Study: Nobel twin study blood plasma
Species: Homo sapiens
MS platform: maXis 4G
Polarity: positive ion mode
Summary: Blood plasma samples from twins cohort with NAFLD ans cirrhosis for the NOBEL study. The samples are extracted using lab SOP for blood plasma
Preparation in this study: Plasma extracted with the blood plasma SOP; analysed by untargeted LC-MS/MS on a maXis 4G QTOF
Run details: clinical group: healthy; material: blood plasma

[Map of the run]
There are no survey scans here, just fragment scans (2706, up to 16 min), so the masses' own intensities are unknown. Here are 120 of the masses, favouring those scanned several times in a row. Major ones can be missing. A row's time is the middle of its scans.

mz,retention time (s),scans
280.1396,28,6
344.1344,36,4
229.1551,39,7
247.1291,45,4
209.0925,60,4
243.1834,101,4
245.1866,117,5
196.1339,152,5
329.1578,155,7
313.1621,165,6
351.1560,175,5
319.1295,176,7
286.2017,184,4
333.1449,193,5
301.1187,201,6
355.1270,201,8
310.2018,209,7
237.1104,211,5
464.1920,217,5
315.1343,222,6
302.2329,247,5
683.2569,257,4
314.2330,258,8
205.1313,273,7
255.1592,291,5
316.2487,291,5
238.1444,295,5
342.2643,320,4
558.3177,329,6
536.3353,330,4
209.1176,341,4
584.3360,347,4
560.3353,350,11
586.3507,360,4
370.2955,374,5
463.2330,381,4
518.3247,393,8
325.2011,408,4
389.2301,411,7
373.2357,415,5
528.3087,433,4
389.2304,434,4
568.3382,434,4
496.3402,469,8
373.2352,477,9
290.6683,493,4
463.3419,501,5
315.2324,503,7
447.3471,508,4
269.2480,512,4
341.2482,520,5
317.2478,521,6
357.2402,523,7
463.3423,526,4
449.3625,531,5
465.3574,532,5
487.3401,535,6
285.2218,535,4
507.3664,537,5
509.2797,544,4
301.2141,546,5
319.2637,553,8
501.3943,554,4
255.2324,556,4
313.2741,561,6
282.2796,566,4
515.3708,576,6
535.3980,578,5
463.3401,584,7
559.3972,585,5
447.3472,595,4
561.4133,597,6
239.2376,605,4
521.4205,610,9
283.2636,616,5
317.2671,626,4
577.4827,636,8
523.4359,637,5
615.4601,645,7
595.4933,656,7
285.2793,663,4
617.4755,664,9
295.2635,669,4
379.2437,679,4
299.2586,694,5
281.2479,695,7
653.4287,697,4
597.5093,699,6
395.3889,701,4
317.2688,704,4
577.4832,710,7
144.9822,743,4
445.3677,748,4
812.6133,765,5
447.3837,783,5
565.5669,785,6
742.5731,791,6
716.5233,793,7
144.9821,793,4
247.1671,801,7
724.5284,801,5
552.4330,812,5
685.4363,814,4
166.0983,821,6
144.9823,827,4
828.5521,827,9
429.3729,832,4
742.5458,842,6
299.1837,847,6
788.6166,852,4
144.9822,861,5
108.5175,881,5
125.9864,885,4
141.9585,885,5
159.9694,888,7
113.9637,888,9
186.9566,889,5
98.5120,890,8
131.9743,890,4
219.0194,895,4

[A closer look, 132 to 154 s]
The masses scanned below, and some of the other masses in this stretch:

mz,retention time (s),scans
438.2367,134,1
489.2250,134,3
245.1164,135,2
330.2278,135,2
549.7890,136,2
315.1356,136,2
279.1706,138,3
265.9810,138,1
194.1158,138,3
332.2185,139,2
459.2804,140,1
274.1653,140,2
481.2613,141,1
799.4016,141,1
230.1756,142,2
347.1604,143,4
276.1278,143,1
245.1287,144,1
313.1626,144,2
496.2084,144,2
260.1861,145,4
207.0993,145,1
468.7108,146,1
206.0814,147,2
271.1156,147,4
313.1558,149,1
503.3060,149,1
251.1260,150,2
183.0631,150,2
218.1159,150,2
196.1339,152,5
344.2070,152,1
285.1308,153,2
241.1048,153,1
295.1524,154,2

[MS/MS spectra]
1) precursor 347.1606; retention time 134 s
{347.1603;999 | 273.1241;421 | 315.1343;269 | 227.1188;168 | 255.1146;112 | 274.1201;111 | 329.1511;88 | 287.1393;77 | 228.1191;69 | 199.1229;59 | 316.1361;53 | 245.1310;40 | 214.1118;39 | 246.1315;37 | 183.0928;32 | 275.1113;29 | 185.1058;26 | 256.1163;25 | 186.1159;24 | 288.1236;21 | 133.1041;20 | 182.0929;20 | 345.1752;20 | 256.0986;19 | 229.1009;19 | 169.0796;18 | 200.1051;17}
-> C18H23N2O5+; most likely C18H22N2O5 as [M+H]+. No structure assigned.
Fragment ions:
347.1603 = precursor
329.1511 = C18H21N2O4+ loss of H2O
315.1343 = C17H19N2O4+ loss of CH4O
288.1236 = C16H18NO4+ loss of C2H5NO
287.1393 = C16H19N2O3+ loss of C2H4O2
274.1201 = C16H18O4+•
273.1241 = C15H17N2O3+ loss of C3H6O2
227.1188 = C14H15N2O+
199.1229 = C13H15N2+
183.0928 = C12H11N2+

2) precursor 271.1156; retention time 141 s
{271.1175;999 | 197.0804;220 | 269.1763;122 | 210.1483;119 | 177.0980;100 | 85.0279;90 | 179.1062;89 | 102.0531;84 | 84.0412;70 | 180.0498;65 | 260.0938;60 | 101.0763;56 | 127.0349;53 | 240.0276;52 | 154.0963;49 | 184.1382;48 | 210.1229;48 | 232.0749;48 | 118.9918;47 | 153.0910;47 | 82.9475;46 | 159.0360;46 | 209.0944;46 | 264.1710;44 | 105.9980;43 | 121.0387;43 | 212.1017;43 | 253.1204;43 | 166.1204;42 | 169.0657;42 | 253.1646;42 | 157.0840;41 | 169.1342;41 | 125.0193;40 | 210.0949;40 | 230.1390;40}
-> Small ions: 85.0279 C4H5O2+. No formula scored well. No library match.

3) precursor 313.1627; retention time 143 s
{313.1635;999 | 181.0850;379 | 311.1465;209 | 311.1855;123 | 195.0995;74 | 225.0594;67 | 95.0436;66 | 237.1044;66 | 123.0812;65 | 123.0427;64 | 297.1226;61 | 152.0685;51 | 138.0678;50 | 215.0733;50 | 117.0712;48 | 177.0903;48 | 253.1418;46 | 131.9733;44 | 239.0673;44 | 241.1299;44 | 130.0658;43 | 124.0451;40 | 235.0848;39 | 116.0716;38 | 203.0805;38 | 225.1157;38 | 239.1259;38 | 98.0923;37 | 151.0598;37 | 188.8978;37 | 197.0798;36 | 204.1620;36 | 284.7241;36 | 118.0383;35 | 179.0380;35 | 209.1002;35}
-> Mass differences fit C2H4O2 to 253.1418. Small ions: 130.0658 C9H8N+, 123.0812 C8H11O+. No formula scored well. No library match.

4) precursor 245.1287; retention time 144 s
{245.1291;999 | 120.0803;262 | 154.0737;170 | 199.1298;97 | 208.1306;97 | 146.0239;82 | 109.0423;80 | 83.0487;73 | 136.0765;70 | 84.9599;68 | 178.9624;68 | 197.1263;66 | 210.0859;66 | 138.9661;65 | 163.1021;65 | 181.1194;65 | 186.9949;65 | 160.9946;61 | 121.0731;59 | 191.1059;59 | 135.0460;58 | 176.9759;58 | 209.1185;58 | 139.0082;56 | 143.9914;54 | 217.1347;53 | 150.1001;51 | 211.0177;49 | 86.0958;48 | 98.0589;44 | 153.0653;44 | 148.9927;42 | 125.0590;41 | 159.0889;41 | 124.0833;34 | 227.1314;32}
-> Composition C14H17N2O2+; not identified further.

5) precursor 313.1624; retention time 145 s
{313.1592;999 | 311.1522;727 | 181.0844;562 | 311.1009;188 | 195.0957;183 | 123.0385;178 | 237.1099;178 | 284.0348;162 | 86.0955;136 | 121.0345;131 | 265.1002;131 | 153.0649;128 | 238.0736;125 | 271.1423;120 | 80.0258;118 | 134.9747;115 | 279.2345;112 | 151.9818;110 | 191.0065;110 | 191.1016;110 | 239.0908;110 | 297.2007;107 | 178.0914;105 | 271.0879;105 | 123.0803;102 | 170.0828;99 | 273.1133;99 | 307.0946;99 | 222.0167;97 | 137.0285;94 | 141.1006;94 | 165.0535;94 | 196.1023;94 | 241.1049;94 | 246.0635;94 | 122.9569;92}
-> Small ions: 123.0803 C8H11O+. No formula scored well. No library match.

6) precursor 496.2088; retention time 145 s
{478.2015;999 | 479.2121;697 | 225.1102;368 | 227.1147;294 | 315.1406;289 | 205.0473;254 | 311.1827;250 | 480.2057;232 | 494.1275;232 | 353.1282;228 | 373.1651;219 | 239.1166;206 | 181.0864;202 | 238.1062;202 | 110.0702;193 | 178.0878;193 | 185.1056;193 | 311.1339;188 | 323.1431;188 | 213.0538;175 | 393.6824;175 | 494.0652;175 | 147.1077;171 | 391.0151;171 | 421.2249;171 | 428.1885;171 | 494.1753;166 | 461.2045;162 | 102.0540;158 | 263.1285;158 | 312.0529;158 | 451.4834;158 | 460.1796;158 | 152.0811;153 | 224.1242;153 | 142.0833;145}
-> Tentative composition C26H30N3O7+. This scan alone may not settle the call.

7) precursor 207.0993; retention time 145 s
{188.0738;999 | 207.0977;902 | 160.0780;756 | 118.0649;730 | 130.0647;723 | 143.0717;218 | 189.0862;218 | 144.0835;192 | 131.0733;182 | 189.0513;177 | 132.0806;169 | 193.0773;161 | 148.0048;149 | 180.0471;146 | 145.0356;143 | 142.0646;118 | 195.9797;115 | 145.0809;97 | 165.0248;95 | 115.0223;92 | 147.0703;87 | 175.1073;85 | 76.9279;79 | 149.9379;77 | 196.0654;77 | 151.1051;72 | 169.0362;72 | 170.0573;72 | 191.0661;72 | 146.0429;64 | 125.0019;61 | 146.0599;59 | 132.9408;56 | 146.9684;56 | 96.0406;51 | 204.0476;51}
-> Small ions: 132.0806 C9H10N+, 130.0647 C9H8N+. Commonly read as 130.0647 (indole methylene), though other structures fit. No formula scored well. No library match.

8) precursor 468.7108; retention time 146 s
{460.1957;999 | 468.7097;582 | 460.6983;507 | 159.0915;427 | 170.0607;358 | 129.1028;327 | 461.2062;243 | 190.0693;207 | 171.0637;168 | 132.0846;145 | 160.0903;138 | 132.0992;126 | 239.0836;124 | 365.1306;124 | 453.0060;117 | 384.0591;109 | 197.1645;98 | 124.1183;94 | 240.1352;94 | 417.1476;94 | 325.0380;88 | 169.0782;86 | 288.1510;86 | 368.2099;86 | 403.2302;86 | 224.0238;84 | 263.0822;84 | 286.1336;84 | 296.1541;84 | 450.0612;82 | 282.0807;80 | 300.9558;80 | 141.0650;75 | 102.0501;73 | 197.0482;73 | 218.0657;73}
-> Small ions: 159.0915 C10H11N2+, 129.1028 C6H13N2O+. Commonly read as 159.0915 (tryptophan immonium), though other structures fit. No formula scored well. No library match.

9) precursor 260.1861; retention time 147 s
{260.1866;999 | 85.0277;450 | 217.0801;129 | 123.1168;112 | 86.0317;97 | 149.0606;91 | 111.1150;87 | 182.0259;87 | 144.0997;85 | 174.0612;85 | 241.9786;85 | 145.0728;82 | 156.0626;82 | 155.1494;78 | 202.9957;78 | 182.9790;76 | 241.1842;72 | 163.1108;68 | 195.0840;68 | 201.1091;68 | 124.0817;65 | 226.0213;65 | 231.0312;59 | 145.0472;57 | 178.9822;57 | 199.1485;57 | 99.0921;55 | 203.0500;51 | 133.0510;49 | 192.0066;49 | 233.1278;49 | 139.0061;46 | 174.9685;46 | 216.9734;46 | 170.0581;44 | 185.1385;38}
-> Tentative composition C13H26NO4+.

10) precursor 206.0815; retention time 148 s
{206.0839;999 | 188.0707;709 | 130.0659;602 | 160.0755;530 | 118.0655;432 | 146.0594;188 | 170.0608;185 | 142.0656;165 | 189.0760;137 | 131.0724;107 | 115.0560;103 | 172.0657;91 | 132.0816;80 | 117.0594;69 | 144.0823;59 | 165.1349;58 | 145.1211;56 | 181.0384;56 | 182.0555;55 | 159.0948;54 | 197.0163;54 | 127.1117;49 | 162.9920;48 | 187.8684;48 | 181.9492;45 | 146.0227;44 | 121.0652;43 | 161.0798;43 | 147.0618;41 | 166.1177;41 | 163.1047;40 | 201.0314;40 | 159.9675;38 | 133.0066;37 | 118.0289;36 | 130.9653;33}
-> Mass differences fit H2O to 188.0707, 2 H2O to 170.0608, CH2O2 to 160.0755, C2H4O2 to 146.0594. Formula candidates: C11H12NO3+ 0.97. If right, neutral C11H11NO3, [M+H]+. Assuming C11H12NO3+: assigned ions: 188.0707 C11H10NO2+, 170.0608 C11H8NO+, 160.0755 C10H10NO+, 146.0594 C9H8NO+, 142.0656 C10H8N+, 132.0816 C9H10N+, 130.0659 C9H8N+, 121.0652 C8H9O+, 118.0655 C8H8N+, 118.0289 C7H4NO+. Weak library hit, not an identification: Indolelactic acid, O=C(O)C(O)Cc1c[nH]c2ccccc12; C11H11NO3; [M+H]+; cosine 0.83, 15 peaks.

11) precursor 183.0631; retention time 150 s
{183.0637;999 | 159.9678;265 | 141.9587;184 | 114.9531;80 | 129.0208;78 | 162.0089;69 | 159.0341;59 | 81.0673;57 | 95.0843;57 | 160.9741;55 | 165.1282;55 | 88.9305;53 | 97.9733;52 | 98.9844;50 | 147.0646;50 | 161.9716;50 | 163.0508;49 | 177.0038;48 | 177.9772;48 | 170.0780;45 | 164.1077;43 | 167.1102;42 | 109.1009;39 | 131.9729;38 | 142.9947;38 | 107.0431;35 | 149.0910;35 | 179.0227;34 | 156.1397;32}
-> Reads as inorganic or metal-containing ion. This scan alone may not settle the call.

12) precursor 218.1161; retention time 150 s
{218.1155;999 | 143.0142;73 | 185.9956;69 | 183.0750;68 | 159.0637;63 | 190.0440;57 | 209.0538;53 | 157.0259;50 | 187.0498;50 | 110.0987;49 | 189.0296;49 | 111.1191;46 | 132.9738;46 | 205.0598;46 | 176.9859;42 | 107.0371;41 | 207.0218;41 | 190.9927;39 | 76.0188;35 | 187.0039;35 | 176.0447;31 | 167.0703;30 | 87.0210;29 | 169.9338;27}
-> Tentative composition C11H17NNaO2+. This ion alone may not settle the call.

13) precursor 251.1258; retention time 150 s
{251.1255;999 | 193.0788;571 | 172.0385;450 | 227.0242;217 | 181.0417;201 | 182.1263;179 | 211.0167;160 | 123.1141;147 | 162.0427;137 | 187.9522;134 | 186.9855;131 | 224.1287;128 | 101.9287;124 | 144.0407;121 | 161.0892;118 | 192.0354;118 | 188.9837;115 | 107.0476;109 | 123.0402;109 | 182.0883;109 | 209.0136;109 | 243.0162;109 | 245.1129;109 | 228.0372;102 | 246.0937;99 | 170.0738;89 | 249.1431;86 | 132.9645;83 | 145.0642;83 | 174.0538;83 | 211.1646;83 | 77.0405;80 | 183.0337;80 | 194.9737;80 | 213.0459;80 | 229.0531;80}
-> Tentative composition C12H20NaO4+. This ion alone may not settle the call. Much of the strong signal is not assigned to this ion.

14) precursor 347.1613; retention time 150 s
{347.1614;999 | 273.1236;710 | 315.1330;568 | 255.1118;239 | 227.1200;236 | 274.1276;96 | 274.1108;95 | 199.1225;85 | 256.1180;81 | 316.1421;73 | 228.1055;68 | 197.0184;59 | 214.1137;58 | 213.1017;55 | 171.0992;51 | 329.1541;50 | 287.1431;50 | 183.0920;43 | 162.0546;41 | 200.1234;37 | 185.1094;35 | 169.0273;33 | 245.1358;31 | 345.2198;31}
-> C18H23N2O5+; most likely C18H22N2O5 as [M+H]+. No structure assigned.
Fragment ions:
347.1614 = precursor
316.1421 = C17H20N2O4+•
315.1330 = C17H19N2O4+ loss of CH4O
274.1108 = C18H14N2O+•
273.1236 = C15H17N2O3+ loss of C3H6O2
213.1017 = C13H13N2O+
199.1225 = C13H15N2+
183.0920 = C12H11N2+
162.0546 = C9H8NO2+

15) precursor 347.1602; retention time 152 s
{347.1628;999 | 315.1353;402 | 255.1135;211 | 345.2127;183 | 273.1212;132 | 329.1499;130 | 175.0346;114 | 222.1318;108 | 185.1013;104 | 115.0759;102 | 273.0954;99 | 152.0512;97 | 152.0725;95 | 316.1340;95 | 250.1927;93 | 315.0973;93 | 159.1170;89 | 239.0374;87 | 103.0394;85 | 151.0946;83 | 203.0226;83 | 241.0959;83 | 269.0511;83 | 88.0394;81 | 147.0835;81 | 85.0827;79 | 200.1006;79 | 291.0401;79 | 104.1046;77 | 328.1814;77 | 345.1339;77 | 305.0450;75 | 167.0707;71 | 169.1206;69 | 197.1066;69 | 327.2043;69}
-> Mass differences fit H2O to 329.1499. Small ions: 167.0707 C9H11O3+, 159.1170 C12H15+, 115.0759 C6H11O2+, 103.0394 C4H7O3+, 88.0394 C3H6NO2+. No formula scored well. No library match.

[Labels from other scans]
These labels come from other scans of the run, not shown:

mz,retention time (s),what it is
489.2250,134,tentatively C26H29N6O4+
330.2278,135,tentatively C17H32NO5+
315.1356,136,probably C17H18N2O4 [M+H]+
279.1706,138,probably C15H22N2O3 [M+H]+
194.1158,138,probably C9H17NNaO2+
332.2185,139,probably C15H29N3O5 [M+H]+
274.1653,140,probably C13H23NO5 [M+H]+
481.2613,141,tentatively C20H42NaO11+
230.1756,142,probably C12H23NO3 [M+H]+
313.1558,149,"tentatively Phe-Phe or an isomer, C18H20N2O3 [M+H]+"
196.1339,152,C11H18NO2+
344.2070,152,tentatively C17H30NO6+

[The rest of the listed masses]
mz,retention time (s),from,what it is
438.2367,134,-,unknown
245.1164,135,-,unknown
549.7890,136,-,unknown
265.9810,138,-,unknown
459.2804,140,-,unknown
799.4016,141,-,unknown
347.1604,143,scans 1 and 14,probably C18H22N2O5 [M+H]+
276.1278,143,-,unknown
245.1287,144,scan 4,probably C14H17N2O2+
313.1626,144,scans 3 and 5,unknown
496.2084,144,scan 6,tentatively C26H30N3O7+
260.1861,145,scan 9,tentatively C13H26NO4+
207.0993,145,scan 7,unknown
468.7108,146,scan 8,unknown
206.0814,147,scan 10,unknown
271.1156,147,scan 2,unknown
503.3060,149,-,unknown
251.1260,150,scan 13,tentatively C12H20NaO4+ (the spectrum may be mixed)
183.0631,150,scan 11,probably an inorganic or metal-containing ion
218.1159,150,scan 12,tentatively C11H17NNaO2+
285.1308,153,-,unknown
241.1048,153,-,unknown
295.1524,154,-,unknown